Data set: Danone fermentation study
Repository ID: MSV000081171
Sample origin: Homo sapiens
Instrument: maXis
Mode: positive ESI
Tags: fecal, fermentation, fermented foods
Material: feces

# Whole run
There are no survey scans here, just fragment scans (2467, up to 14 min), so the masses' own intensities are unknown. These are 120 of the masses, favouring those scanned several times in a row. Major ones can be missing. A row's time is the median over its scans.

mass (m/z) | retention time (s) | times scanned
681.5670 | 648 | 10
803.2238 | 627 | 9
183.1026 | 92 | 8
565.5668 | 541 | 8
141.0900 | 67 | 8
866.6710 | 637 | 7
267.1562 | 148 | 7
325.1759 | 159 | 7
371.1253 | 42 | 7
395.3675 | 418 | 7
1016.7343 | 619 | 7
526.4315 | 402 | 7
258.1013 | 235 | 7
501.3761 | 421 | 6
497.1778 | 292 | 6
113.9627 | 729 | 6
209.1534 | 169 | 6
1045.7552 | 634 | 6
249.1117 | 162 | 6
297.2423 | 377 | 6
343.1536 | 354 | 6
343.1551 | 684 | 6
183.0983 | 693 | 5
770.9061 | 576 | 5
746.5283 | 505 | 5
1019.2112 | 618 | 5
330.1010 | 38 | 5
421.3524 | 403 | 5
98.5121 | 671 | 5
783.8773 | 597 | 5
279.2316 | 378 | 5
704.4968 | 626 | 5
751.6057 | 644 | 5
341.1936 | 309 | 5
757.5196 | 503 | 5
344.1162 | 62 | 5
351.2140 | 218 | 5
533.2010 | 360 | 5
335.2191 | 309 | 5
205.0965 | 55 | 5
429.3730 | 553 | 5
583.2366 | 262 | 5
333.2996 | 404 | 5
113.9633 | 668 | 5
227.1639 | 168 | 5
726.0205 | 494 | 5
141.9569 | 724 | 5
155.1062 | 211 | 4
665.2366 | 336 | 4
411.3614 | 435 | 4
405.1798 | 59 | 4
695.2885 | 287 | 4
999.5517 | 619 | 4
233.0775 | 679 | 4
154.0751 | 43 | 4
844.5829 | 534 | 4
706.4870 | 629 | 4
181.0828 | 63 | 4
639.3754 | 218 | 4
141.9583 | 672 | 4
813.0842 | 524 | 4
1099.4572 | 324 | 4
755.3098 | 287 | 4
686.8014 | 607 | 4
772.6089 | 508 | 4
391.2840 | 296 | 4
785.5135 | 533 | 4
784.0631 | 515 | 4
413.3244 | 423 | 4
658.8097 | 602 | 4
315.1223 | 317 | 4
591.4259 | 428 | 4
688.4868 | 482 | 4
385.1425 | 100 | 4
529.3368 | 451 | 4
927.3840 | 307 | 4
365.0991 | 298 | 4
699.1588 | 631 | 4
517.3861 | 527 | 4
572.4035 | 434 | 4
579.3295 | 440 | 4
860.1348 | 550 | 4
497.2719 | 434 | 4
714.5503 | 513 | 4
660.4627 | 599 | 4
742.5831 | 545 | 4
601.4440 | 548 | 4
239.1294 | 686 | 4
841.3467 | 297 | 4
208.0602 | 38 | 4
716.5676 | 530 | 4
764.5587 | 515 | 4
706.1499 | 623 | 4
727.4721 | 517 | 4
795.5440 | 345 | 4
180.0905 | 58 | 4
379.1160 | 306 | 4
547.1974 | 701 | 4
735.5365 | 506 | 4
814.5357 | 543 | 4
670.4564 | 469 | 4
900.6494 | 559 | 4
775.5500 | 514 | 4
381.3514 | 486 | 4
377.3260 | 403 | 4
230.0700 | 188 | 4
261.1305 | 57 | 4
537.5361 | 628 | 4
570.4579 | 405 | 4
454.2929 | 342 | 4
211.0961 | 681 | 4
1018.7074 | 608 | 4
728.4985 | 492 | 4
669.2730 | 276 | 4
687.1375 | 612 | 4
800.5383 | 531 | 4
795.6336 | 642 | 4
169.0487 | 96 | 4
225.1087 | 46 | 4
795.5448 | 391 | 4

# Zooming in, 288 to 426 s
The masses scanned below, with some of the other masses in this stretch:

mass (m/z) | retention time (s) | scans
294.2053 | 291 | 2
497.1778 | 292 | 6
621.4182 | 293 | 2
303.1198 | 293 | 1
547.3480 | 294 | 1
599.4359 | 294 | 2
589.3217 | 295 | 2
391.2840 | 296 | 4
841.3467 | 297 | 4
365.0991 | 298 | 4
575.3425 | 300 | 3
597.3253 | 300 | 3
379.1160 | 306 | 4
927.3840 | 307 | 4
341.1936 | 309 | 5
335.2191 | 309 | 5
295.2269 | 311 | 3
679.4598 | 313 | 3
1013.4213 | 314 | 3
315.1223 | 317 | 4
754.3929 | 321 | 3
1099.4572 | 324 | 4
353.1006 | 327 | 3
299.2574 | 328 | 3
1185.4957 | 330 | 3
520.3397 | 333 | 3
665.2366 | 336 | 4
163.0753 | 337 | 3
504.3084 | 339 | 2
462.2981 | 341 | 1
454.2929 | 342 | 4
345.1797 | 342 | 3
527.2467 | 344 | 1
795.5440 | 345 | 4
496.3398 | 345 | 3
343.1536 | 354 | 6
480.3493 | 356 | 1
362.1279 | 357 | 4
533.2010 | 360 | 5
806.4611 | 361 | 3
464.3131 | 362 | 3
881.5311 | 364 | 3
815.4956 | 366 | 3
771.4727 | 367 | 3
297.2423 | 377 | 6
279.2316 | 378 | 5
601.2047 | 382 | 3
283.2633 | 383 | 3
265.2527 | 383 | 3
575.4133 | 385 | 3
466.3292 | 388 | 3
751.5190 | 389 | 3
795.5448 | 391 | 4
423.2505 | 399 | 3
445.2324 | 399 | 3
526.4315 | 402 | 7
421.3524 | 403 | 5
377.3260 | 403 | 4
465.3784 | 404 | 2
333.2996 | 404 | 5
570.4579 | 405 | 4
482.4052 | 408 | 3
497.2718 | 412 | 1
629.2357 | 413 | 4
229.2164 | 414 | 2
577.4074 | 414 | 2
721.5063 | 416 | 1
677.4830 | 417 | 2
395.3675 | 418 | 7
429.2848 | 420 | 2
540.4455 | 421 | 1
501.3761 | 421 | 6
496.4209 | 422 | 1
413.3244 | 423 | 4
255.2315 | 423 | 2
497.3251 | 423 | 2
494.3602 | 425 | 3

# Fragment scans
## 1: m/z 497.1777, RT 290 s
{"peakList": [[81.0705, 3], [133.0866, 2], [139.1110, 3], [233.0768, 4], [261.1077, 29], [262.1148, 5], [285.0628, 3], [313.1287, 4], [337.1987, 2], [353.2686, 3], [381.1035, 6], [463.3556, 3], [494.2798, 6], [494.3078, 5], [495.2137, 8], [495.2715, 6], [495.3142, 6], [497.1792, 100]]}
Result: Best ion formula, uncertain: C25H30NaO9+.

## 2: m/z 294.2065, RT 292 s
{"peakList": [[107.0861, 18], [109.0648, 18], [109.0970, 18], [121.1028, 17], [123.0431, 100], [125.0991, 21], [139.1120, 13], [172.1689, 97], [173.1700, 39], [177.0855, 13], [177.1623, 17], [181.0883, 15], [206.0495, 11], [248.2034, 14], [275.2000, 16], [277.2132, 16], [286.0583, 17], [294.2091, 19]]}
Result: Ion C17H28NO3+, likely [M+H]+ of C17H27NO3; structure open. Estimated probability 0.82.
Structure candidates for C17H27NO3 [M+H]+, most likely first:
  20% N-[(3,4-dihydroxyphenyl)methyl]decanamide, CCCCCCCCCC(=O)NCc1ccc(O)c(O)c1
  3% CCC(C)CCCCCC(=O)NCc1ccc(O)c(O)c1 (in silico)
  3% N-[(3,4-dihydroxyphenyl)methyl]-8-methylnonanamide, CC(C)CCCCCCC(=O)NCc1ccc(O)c(O)c1 (in silico)
  74% something else
Assigned peaks:
  294.2091 precursor
  177.1623 C13H21+
  172.1689 C10H22NO+
  139.1120 C9H15O+
  123.0431 C7H7O2+
  109.0648 C7H9O+
  107.0861 C8H11+

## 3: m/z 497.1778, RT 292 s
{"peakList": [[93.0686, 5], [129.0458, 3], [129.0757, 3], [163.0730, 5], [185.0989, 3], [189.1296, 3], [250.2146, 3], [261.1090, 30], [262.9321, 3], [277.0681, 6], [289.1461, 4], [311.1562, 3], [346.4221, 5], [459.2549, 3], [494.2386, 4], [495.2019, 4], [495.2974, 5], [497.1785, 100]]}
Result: Best ion formula, uncertain: C25H30NaO9+.

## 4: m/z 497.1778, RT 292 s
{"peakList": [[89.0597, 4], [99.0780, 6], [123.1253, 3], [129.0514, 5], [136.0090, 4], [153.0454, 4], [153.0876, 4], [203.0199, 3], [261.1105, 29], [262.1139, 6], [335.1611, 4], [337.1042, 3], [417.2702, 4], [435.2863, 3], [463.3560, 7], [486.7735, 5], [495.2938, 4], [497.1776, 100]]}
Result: Best ion formula, uncertain: C25H30NaO9+.

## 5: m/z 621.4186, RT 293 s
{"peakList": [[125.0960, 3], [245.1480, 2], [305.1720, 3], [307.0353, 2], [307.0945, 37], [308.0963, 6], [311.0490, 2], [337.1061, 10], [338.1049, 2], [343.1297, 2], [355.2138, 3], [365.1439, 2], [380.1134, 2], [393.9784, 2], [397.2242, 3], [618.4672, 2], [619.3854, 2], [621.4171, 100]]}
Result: The ion is C30H62NaO11+. This ion alone may not settle the call.

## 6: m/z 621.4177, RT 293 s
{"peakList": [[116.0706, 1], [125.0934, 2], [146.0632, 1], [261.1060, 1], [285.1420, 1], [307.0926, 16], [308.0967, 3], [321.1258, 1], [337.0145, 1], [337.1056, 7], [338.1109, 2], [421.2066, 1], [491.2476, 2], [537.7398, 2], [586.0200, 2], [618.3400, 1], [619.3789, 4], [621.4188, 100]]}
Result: The ion is C30H62NaO11+. This ion alone may not settle the call.

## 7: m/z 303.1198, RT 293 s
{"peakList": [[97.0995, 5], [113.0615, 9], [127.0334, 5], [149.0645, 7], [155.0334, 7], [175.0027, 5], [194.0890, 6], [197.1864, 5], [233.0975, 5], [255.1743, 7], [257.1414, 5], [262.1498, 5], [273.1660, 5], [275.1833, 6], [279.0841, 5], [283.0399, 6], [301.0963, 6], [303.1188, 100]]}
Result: Best ion formula, uncertain: C15H20NaO5+.

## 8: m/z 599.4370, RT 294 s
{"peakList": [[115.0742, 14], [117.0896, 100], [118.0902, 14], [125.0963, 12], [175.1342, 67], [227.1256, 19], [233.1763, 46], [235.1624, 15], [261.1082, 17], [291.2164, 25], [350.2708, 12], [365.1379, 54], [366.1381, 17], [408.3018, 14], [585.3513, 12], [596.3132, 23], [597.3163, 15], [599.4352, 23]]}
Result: The ion is C30H63O11+.

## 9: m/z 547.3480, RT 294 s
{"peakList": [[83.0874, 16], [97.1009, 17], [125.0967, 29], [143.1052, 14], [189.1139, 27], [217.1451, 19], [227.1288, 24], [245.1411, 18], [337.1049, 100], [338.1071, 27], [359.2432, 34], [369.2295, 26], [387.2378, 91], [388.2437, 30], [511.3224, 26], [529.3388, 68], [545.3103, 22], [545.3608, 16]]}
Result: Best ion formula, uncertain: C28H51O10+. This scan alone may not settle the call.

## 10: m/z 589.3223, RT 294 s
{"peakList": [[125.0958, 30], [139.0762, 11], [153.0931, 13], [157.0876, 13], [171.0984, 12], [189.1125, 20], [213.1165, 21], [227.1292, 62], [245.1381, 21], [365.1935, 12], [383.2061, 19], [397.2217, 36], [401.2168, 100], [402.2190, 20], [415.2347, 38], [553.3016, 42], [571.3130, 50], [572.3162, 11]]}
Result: Best ion formula, uncertain: C29H49O12+.
Assigned peaks:
  571.3130 C29H47O11+ (H2O lost)
  553.3016 C29H45O10+ (2 H2O lost)
  401.2168 C20H33O8+
  397.2217 C21H33O7+
  383.2061 C20H31O7+
  365.1935 C20H29O6+
  245.1381 C12H21O5+
  189.1125 C9H17O4+
  125.0958 C8H13O+

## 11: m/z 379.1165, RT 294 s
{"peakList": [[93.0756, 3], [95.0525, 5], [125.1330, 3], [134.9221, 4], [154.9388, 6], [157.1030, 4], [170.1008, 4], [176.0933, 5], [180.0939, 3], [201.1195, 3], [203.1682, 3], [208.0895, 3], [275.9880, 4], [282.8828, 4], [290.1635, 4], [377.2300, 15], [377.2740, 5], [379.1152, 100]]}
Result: Best ion formula, uncertain: C20H20NaO6+. This scan alone may not settle the call.

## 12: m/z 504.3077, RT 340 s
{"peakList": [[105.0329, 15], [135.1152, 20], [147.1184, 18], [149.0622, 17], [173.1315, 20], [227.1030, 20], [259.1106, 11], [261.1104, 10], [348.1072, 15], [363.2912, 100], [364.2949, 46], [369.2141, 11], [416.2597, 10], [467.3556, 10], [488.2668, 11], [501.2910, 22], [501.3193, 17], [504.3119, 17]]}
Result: Best ion formula, uncertain: C25H47NO7P+.

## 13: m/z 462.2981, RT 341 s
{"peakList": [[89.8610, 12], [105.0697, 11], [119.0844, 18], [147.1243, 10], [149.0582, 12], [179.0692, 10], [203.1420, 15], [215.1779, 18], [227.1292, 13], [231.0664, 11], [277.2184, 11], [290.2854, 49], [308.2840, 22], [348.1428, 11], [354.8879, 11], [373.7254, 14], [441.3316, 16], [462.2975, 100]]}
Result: Small ions: 147.1243 C5H15N4O+, 119.0844 C9H11+, 105.0697 C8H9+.

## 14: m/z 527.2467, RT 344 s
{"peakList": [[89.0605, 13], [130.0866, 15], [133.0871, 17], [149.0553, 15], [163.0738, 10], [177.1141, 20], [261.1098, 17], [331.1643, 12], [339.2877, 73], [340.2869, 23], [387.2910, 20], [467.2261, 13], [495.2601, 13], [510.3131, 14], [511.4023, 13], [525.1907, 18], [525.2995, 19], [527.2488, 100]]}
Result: Neutral losses: C2H4O2 to 467.2261. Small ions: 130.0866 C6H12NO2+.

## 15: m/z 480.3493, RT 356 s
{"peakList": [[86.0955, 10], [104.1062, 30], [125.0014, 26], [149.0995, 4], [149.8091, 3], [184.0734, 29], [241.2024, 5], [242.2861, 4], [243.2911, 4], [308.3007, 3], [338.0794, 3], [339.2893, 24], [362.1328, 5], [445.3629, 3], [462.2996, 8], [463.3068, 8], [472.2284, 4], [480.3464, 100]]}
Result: Small ions: 104.1062 C5H14NO+, 86.0955 C5H12N+. Possible markers: 104.1062 (choline).

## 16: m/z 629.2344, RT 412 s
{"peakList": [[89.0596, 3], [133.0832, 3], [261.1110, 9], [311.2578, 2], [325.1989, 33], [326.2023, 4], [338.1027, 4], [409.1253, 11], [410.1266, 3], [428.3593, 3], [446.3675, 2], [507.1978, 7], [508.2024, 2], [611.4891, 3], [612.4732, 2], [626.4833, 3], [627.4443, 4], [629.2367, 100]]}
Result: Small ions: 89.0596 C4H9O2+. Ranked ion formulas (unconfirmed): C31H37N2O12+, score 0.09.

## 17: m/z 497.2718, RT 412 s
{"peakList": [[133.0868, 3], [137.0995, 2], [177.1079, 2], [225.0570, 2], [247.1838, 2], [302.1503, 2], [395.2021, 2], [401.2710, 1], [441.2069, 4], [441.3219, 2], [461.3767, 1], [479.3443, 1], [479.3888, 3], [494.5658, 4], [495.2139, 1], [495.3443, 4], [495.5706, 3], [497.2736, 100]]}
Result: Neutral losses: C4H8 to 441.2069.

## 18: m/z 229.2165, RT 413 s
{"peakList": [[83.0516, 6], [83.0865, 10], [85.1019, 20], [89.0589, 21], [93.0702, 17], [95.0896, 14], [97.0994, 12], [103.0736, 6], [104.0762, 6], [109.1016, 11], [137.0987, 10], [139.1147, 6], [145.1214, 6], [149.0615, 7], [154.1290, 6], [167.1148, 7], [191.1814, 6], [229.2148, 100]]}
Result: The ion is C14H29O2+.

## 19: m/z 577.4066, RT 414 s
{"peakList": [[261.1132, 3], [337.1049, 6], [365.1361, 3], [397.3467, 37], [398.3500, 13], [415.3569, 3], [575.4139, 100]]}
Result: Best ion formula, uncertain: C34H57O7+. This scan alone may not settle the call. Much of the strong signal is not assigned to this ion.

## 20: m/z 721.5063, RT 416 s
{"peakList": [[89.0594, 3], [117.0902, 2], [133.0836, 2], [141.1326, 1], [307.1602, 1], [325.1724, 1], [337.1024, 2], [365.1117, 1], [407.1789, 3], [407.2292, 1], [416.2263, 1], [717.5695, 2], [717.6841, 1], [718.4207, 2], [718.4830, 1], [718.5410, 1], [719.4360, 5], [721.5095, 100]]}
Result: Best ion formula, uncertain: C36H74NaO12+. This ion alone may not settle the call.

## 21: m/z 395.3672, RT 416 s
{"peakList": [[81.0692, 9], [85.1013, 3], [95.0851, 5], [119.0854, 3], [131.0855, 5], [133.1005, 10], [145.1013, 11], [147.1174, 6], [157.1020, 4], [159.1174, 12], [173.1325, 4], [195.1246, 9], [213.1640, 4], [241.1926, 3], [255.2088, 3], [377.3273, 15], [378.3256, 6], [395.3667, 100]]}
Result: Best ion formula, uncertain: C29H47+. This scan alone may not settle the call. Estimated probability 0.87.
Assigned peaks:
  395.3667 precursor
  255.2088 C19H27+
  213.1640 C16H21+
  173.1325 C13H17+
  159.1174 C12H15+
  147.1174 C11H15+
  145.1013 C11H13+
  133.1005 C10H13+
  131.0855 C10H11+
  119.0854 C9H11+
  95.0851 C7H11+
  85.1013 C6H13+
  81.0692 C6H9+

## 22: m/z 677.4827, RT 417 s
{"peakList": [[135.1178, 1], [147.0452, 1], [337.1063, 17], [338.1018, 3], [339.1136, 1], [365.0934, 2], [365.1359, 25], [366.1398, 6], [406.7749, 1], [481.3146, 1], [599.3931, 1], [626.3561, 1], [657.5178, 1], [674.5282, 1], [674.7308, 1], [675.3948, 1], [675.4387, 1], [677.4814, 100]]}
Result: Best ion formula, uncertain: C34H70NaO11+. This ion alone may not settle the call.

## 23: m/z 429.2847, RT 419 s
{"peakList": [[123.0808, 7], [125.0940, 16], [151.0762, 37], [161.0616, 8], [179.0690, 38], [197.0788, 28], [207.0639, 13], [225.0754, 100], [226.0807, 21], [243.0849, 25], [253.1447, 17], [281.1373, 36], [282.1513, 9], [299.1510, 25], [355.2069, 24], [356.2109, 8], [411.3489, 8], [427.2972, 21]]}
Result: The ion is C23H41O7+. This scan alone may not settle the call.

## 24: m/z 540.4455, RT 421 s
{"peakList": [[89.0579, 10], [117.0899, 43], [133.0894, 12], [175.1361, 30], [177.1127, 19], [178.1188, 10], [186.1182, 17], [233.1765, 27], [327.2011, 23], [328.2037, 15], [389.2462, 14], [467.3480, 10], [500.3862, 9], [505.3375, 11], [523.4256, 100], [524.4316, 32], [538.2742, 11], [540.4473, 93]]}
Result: Best ion formula, uncertain: C28H62NO8+. This scan alone may not settle the call.

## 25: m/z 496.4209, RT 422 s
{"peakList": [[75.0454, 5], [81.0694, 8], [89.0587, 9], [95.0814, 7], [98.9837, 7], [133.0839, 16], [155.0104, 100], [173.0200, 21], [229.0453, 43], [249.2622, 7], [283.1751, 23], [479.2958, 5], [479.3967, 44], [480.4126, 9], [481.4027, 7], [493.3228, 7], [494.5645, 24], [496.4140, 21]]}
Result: Ion C26H58NO7+, likely [M+NH4]+ of C26H54O7; structure open. Much of the strong signal is not assigned to this ion.

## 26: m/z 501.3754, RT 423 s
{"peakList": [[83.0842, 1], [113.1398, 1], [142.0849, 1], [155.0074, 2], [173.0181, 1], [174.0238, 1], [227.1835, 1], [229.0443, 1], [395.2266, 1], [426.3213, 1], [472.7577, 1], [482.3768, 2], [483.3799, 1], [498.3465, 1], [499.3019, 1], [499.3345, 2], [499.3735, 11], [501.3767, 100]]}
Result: Elutes with scan 25, and together they fit one molecule, C26H54O7, as [M+NH4]+ there and [M+Na]+ here. So this ion is probably C26H54NaO7+.

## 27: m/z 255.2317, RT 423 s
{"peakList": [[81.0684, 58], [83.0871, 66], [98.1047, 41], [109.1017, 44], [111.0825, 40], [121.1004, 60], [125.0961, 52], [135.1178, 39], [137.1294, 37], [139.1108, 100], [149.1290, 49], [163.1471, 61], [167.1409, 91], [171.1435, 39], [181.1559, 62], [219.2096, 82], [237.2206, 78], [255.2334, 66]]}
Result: Neutral losses: H2O to 237.2206, 2 H2O to 219.2096. Small ions: 125.0961 C8H13O+, 109.1017 C8H13+.

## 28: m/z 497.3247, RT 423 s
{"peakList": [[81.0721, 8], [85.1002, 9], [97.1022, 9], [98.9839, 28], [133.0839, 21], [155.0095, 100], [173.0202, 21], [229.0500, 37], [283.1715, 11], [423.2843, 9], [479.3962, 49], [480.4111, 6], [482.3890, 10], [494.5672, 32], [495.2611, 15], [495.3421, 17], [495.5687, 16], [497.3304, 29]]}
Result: A weak lead: LPG O-18:1, C24H49O8P, [M+H]+.

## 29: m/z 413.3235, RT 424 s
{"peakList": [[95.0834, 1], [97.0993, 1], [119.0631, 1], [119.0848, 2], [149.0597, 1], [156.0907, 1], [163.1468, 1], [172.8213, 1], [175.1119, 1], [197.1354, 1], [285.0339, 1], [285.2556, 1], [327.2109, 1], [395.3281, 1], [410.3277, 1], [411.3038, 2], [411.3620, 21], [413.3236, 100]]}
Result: Small ions: 163.1468 C12H19+, 119.0848 C9H11+.

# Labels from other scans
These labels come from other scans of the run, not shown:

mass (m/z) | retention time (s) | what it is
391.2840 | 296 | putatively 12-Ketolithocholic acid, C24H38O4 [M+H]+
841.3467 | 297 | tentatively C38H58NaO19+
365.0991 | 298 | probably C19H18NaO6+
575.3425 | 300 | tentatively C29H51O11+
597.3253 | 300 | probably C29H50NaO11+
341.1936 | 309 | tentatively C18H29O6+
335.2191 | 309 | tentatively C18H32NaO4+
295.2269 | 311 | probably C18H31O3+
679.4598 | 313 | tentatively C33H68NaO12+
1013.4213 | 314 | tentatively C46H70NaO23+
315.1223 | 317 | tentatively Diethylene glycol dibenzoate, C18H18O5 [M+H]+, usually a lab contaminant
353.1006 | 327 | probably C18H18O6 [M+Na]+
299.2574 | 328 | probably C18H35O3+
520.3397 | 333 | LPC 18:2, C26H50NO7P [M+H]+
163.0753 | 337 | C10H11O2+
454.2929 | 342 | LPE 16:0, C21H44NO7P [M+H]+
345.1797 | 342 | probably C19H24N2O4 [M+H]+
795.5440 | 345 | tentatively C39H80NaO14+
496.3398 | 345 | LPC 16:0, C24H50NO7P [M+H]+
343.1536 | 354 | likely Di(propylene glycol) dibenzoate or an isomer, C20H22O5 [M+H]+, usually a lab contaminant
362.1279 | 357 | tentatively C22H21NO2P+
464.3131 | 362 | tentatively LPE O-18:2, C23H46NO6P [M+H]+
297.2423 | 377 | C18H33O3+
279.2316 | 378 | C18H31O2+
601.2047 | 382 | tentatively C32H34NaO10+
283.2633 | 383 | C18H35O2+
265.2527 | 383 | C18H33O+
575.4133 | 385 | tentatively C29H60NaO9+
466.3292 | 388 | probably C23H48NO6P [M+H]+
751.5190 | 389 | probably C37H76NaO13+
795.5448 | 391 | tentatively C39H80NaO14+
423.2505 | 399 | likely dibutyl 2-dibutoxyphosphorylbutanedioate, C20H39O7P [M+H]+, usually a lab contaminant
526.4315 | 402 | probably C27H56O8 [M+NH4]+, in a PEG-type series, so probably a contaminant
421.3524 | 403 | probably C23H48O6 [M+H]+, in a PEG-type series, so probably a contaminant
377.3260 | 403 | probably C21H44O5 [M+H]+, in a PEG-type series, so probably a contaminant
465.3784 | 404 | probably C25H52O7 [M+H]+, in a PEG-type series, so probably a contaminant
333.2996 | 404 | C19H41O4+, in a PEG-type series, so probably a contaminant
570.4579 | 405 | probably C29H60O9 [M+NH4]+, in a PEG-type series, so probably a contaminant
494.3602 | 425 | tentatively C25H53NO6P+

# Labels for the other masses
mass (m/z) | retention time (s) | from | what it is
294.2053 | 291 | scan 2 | probably C17H27NO3 [M+H]+
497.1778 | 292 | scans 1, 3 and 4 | tentatively C25H30NaO9+
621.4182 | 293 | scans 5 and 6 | probably C30H62NaO11+
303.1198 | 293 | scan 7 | tentatively C15H20NaO5+
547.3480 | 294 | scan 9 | tentatively C28H51O10+
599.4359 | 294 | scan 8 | probably C30H63O11+
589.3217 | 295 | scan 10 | tentatively C29H49O12+
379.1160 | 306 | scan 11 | tentatively C20H20NaO6+
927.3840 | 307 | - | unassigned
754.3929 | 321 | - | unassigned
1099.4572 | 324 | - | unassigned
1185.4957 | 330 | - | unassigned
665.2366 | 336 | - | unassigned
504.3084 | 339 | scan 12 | tentatively C25H47NO7P+
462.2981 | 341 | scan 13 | unassigned
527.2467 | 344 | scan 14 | unassigned
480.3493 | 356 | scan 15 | unassigned
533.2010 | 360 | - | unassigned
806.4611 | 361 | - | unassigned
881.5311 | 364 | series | probably a PEG-type polymer or detergent, one of a series with steps of C2H4O
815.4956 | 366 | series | probably a PEG-type polymer or detergent, one of a series with steps of C2H4O
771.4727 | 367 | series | probably a PEG-type polymer or detergent, one of a series with steps of C2H4O
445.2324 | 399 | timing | probably [M+Na]+ of the molecule that gives 423.2505 (likely dibutyl 2-dibutoxyphosphorylbutanedioate), usually a lab contaminant
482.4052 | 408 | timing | probably [M+NH4]+ of the molecule that gives 465.3784 (C25H52O7), in a PEG-type series, so probably a contaminant
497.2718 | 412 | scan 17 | unassigned
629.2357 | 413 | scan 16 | unassigned
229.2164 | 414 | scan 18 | probably C14H29O2+
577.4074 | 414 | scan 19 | tentatively C34H57O7+ (the spectrum may be mixed)
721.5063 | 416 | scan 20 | tentatively C36H74NaO12+
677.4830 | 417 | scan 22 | tentatively C34H70NaO11+
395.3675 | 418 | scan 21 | tentatively C29H47+
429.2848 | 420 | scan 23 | probably C23H41O7+
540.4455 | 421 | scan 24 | tentatively C28H62NO8+
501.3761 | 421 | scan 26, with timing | probably [M+Na]+ of the molecule that gives 496.4209 (C26H54O7)
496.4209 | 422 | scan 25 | probably C26H54O7 [M+NH4]+ (the spectrum may be mixed)
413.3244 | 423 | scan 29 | unassigned
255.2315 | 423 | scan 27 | unassigned
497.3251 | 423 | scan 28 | tentatively LPG O-18:1, C24H49O8P [M+H]+

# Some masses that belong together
- At 399 s, 2 masses probably come from one molecule, likely dibutyl 2-dibutoxyphosphorylbutanedioate (C20H39O7P), usually a lab contaminant: 423.2505 [M+H]+ and 445.2324 [M+Na]+.
- At 404 s, 2 masses probably come from one molecule, C25H52O7, in a PEG-type series, so probably a contaminant: 465.3784 [M+H]+ and 482.4052 [M+NH4]+.
- At 422 s, 2 masses probably come from one molecule, C26H54O7: 496.4209 [M+NH4]+ and 501.3761 [M+Na]+.